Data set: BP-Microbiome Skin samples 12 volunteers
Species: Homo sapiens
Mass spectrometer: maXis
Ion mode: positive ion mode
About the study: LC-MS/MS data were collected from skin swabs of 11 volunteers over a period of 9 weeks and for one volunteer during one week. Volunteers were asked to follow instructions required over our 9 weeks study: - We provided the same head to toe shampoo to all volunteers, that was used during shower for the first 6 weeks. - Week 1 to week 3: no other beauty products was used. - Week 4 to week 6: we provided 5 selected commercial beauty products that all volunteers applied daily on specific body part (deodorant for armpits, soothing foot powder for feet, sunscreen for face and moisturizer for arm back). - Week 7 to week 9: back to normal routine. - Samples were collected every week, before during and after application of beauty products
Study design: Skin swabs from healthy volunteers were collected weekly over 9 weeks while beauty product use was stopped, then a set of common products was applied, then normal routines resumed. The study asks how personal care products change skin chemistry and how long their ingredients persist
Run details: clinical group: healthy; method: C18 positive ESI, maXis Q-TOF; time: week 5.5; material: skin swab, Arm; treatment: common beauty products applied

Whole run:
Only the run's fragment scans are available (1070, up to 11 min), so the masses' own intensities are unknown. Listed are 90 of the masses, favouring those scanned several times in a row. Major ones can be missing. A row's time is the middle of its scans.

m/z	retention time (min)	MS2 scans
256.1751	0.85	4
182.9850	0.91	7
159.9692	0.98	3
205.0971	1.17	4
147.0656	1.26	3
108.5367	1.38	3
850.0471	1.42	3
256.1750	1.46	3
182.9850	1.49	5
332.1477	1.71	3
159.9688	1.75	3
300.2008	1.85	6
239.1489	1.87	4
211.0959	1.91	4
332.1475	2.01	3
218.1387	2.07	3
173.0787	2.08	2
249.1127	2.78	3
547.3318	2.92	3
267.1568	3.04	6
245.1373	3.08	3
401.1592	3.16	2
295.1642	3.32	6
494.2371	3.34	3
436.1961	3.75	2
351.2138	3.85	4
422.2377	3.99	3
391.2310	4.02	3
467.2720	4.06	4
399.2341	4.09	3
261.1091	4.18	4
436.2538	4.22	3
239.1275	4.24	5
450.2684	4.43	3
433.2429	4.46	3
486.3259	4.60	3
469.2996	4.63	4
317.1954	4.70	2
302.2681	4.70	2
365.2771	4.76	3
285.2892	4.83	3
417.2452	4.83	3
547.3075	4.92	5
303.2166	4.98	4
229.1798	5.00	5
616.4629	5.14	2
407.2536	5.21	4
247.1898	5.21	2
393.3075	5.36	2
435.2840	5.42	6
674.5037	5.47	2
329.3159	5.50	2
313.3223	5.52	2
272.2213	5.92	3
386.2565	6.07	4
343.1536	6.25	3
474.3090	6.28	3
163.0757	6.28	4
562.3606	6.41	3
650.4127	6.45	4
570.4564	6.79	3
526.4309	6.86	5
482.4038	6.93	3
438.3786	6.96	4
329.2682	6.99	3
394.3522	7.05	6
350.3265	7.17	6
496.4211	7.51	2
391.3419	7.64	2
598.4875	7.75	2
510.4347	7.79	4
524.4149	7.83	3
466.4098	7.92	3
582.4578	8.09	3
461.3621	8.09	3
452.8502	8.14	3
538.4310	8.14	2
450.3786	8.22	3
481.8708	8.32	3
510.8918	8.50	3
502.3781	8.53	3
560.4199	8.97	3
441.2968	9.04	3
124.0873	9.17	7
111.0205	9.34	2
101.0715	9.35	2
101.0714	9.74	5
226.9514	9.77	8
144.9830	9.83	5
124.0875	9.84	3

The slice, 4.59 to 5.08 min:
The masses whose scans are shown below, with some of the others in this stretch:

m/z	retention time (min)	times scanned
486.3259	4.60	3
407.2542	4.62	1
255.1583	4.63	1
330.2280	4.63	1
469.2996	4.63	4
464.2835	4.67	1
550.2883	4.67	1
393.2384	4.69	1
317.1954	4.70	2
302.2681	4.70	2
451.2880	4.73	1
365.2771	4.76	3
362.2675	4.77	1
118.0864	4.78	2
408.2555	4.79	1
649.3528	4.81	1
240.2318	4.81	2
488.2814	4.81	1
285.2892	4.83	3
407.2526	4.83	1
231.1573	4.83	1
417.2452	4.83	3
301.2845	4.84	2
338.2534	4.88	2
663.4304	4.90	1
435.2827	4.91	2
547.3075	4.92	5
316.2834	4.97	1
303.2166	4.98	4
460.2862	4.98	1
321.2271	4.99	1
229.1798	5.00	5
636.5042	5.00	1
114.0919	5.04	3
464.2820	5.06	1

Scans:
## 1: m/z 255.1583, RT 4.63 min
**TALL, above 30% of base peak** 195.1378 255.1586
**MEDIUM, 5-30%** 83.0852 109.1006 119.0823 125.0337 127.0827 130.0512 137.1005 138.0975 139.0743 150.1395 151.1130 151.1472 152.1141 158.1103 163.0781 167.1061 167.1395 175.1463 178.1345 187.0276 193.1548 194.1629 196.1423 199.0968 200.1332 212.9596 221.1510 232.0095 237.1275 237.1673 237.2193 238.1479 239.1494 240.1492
Ion formula probably C14H23O4+. This scan alone may not settle the call.

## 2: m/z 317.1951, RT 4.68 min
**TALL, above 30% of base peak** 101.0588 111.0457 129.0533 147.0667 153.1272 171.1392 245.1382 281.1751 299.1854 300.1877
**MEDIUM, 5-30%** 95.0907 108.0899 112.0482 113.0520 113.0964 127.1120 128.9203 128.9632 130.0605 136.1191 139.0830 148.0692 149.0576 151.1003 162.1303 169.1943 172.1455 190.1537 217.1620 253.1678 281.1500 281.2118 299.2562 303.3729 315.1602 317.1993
Ion formula probably C16H29O6+.

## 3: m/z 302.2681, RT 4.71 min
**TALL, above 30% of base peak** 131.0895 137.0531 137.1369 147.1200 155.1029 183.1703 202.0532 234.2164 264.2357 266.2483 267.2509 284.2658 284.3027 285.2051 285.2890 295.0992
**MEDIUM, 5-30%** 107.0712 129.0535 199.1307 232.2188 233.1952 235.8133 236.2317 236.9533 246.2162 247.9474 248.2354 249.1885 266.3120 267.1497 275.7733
Ion formula probably C17H36NO3+. This scan alone may not settle the call. Some main peaks are unassigned, so the spectrum may be mixed.

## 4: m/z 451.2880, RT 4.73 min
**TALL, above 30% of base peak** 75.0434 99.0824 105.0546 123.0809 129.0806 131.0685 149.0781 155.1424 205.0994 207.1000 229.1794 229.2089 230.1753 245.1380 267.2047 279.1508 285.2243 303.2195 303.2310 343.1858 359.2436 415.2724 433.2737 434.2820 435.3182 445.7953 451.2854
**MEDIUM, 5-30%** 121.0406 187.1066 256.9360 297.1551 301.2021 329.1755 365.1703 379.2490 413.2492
By mass alone: 105.0546 C4H9O3+, 75.0434 C3H7O2+.

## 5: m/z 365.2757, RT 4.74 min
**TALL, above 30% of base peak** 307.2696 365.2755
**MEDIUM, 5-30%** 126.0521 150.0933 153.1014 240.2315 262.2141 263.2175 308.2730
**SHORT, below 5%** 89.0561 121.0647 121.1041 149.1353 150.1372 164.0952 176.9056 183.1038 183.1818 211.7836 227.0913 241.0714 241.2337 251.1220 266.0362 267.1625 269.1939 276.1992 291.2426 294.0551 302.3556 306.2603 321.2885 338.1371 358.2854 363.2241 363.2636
[M+Na]+ of C19H38N2O3: Lauramidopropyl betaine, CCCCCCCCCCCC(=O)NCCC[N+](C)(C)CC(=O)[O-], or an isomer much like it. (p = 1.00).
Peak formulas, by exact mass:
- 121.0647 C8H9O+
- 126.0521 C4H9NNaO2+
- 153.1014 C8H13N2O+
- 240.2315 C15H30NO+
- 307.2696 C17H36N2NaO+ loss of C2H2O2
- 321.2885 C18H38N2NaO+ loss of CO2
- 365.2755 precursor

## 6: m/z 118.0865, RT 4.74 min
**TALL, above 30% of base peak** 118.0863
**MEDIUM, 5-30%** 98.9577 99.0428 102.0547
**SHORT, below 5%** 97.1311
Ion formula probably C5H12NO2+.

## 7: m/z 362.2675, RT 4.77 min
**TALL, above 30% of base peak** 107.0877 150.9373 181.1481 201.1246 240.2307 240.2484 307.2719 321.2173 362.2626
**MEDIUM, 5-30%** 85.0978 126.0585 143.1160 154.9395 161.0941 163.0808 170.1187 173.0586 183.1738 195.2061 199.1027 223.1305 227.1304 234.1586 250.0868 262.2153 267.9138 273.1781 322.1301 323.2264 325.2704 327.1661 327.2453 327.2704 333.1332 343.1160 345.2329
Ion formula probably C22H36NO3+. This scan alone may not settle the call. Some main peaks are unassigned, so the spectrum may be mixed.

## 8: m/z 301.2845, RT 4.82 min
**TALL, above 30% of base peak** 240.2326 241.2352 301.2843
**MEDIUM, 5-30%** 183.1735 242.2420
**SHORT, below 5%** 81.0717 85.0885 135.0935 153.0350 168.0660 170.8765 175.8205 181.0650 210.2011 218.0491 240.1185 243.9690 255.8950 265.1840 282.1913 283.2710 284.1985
Ion C17H37N2O2+, likely [M+H]+ of C17H36N2O2; structure open. This scan alone may not settle the call. (p = 0.78).
Peak formulas, by exact mass:
- 183.1735 C12H23O+
- 240.2326 C15H30NO+ loss of C2H7NO
- 301.2843 precursor
Structure candidates for C17H36N2O2 [M+H]+, most likely first:
- lauramidopropyl dimethylamine oxide, CCCCCCCCCCCC(=O)NCCC[N+](C)(C)[O-]: 0.27
- N-[3-(2-hydroxyethylamino)propyl]dodecanamide, CCCCCCCCCCCC(=O)NCCCNCCO: 0.09
- N-[3-(1-hydroxyethylamino)propyl]dodecanamide, CCCCCCCCCCCC(=O)NCCCNC(C)O: 0.04
- N-[3-(2-aminoethoxy)propyl]dodecanamide, CCCCCCCCCCCC(=O)NCCCOCCN: 0.04
- N-[2-(2-hydroxyethylamino)ethyl]tridecanamide, CCCCCCCCCCCCC(=O)NCCNCCO: 0.04
- not listed: 0.52

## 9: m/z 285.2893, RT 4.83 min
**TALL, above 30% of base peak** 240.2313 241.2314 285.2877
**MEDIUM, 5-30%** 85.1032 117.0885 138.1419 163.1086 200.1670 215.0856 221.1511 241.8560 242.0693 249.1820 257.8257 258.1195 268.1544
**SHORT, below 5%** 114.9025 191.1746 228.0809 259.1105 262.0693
Ion C17H37N2O+, likely [M+H]+ of C17H36N2O; structure open. This scan alone may not settle the call. (p = 0.77).
Peak formulas, by exact mass:
- 240.2313 C15H30NO+ loss of C2H7N
- 285.2877 precursor
Structure candidates for C17H36N2O [M+H]+, most likely first:
- N-[3-(Dimethylamino)propyl]dodecanamide, CCCCCCCCCCCC(=O)NCCCN(C)C: 0.15
- not listed: 0.85

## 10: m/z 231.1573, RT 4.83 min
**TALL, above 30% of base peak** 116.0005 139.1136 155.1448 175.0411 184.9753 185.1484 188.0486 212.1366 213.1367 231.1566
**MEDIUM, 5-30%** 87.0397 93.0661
Ion formula probably C12H23O4+. This scan alone may not settle the call. Some main peaks are unassigned, so the spectrum may be mixed.

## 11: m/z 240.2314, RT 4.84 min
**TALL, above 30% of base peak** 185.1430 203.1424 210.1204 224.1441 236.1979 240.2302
Ion formula probably C15H30NO+. Possibly formed in the source. Some main peaks are unassigned, so the spectrum may be mixed.

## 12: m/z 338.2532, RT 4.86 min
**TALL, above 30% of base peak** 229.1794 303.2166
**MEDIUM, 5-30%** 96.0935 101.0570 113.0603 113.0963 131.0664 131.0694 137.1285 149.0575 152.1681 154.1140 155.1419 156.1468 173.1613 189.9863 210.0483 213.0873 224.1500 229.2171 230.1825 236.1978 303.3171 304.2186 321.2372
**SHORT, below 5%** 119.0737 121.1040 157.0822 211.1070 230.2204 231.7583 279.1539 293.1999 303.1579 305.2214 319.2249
Ion C16H36NO6+, likely [M+NH4]+ of C16H32O6; structure open. (p = 0.90). Class: Glycerolipids. This scan alone may not settle the call.
Peak formulas, by exact mass:
- 113.0603 C6H9O2+
- 113.0963 C7H13O+
- 131.0694 C6H11O3+
- 155.1419 C10H19O+
- 224.1500 C9H22NO5+
- 229.1794 C13H25O3+
- 229.2171 C14H29O2+
- 303.2166 C16H31O5+ loss of H2O + NH3
Structure candidates for C16H32O6 [M+NH4]+, most likely first:
- [3-(2,3-dihydroxypropoxy)-2-hydroxypropyl] decanoate, CCCCCCCCCC(=O)OCC(O)COCC(O)CO: 0.43
- [2-(2,3-dihydroxypropoxy)-3-hydroxypropyl] decanoate, CCCCCCCCCC(=O)OCC(CO)OCC(O)CO: 0.03
- not listed: 0.54

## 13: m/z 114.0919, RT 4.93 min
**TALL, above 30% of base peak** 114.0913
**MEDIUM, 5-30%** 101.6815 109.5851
The ion is C6H12NO+. This scan alone may not settle the call.

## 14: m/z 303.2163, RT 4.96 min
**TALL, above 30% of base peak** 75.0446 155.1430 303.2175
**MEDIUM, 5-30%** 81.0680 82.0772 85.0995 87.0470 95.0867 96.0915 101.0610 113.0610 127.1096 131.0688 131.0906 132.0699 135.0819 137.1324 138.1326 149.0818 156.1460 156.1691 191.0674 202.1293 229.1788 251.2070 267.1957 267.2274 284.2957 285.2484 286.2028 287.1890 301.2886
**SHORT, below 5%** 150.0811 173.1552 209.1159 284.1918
Ion formula probably C16H31O5+. (p = 0.64).
Peak formulas, by exact mass:
- 75.0446 C3H7O2+
- 95.0867 C7H11+
- 101.0610 C5H9O2+
- 113.0610 C6H9O2+
- 131.0688 C6H11O3+
- 137.1324 C10H17+
- 149.0818 C6H13O4+
- 155.1430 C10H19O+
- 229.1788 C13H25O3+ loss of C3H6O2
- 267.1957 C16H27O3+ loss of 2 H2O
- 303.2175 precursor
Structure candidates for C16H30O5 [M+H]+, most likely first:
- CC(CCCCC(=O)C(C)C)OC1OC(C)C(O)CC1O: 0.13
- not listed: 0.87

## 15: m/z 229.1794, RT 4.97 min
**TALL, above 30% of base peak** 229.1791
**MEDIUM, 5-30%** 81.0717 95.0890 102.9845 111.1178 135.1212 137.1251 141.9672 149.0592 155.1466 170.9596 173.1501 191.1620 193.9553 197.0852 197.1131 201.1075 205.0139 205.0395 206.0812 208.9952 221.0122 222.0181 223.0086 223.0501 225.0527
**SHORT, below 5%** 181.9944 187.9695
Ion formula probably C13H25O3+. This scan alone may not settle the call. Some main peaks are unassigned, so the spectrum may be mixed.

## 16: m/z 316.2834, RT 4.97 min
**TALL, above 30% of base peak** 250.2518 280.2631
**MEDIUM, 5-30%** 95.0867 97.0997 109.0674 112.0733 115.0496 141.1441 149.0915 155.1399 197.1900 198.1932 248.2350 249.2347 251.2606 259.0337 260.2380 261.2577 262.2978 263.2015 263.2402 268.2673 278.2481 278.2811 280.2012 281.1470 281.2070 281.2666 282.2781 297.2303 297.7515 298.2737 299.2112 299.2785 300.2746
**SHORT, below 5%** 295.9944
Ion formula probably C18H38NO3+. (p = 0.85).
Peak formulas, by exact mass:
- 95.0867 C7H11+
- 97.0997 C7H13+
- 197.1900 C13H25O+
- 248.2350 C17H30N+
- 250.2518 C17H32N+
- 280.2631 C18H34NO+ loss of 2 H2O
- 298.2737 C18H36NO2+ loss of H2O
Structure candidates for C18H34O3 [M+NH4]+, most likely first:
- FA 18:1+1O, CCCCCCCCC1OC1CCCCCCCC(=O)O: 0.10
- not listed: 0.90

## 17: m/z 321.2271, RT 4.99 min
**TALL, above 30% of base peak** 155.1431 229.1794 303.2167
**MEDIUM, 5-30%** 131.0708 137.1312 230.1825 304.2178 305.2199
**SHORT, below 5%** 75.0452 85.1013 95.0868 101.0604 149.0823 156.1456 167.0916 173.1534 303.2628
Ion C16H33O6+, likely [M+H]+ of C16H32O6; structure open. (p = 0.96). Class: Glycerolipids.
Peak formulas, by exact mass:
- 75.0452 C3H7O2+
- 95.0868 C7H11+
- 101.0604 C5H9O2+
- 131.0708 C6H11O3+
- 137.1312 C10H17+
- 155.1431 C10H19O+
- 229.1794 C13H25O3+ loss of C3H8O3
- 303.2167 C16H31O5+ loss of H2O
Structure candidates for C16H32O6 [M+H]+, most likely first:
- [3-(2,3-dihydroxypropoxy)-2-hydroxypropyl] decanoate, CCCCCCCCCC(=O)OCC(O)COCC(O)CO: 0.51
- [2-(2,3-dihydroxypropoxy)-3-hydroxypropyl] decanoate, CCCCCCCCCC(=O)OCC(CO)OCC(O)CO: 0.06
- not listed: 0.43

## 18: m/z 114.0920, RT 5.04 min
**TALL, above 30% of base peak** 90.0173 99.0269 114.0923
Ion formula probably C6H12NO+. This scan alone may not settle the call.

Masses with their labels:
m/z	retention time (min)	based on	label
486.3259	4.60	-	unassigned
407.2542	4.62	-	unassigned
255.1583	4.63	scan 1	tentatively C14H23O4+
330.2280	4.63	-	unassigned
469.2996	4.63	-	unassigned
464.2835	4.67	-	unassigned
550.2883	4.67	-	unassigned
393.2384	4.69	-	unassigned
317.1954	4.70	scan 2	tentatively C16H29O6+
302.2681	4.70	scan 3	tentatively C17H36NO3+ (the spectrum may be mixed)
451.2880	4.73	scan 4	unassigned
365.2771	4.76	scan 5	Lauramidopropyl betaine or an isomer, C19H38N2O3 [M+Na]+, usually a lab contaminant
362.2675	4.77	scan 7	tentatively C22H36NO3+ (the spectrum may be mixed)
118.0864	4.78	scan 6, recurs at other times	tentatively C5H12NO2+ (perhaps background, or a peak's tail)
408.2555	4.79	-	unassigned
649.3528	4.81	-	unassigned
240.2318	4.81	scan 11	tentatively C15H30NO+ (the spectrum may be mixed)
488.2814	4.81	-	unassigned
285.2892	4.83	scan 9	probably C17H36N2O [M+H]+
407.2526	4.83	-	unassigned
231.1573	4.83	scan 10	tentatively C12H23O4+ (the spectrum may be mixed)
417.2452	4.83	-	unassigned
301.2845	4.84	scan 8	probably C17H36N2O2 [M+H]+
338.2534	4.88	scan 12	probably C16H32O6 [M+NH4]+
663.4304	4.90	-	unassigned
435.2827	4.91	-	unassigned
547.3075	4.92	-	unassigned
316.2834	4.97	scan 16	tentatively C18H38NO3+
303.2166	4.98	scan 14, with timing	probably [M+H-H2O]+ of the molecule that gives 321.2271 (C16H32O6)
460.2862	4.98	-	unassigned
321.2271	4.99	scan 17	probably C16H32O6 [M+H]+
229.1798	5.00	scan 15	tentatively C13H25O3+ (the spectrum may be mixed)
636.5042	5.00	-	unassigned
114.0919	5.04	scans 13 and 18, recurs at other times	probably C6H12NO+ (perhaps background, or a peak's tail)
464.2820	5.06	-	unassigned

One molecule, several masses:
- At 4.99 min, 2 masses probably come from one molecule, C16H32O6: 321.2271 [M+H]+ and 303.2166 [M+H-H2O]+.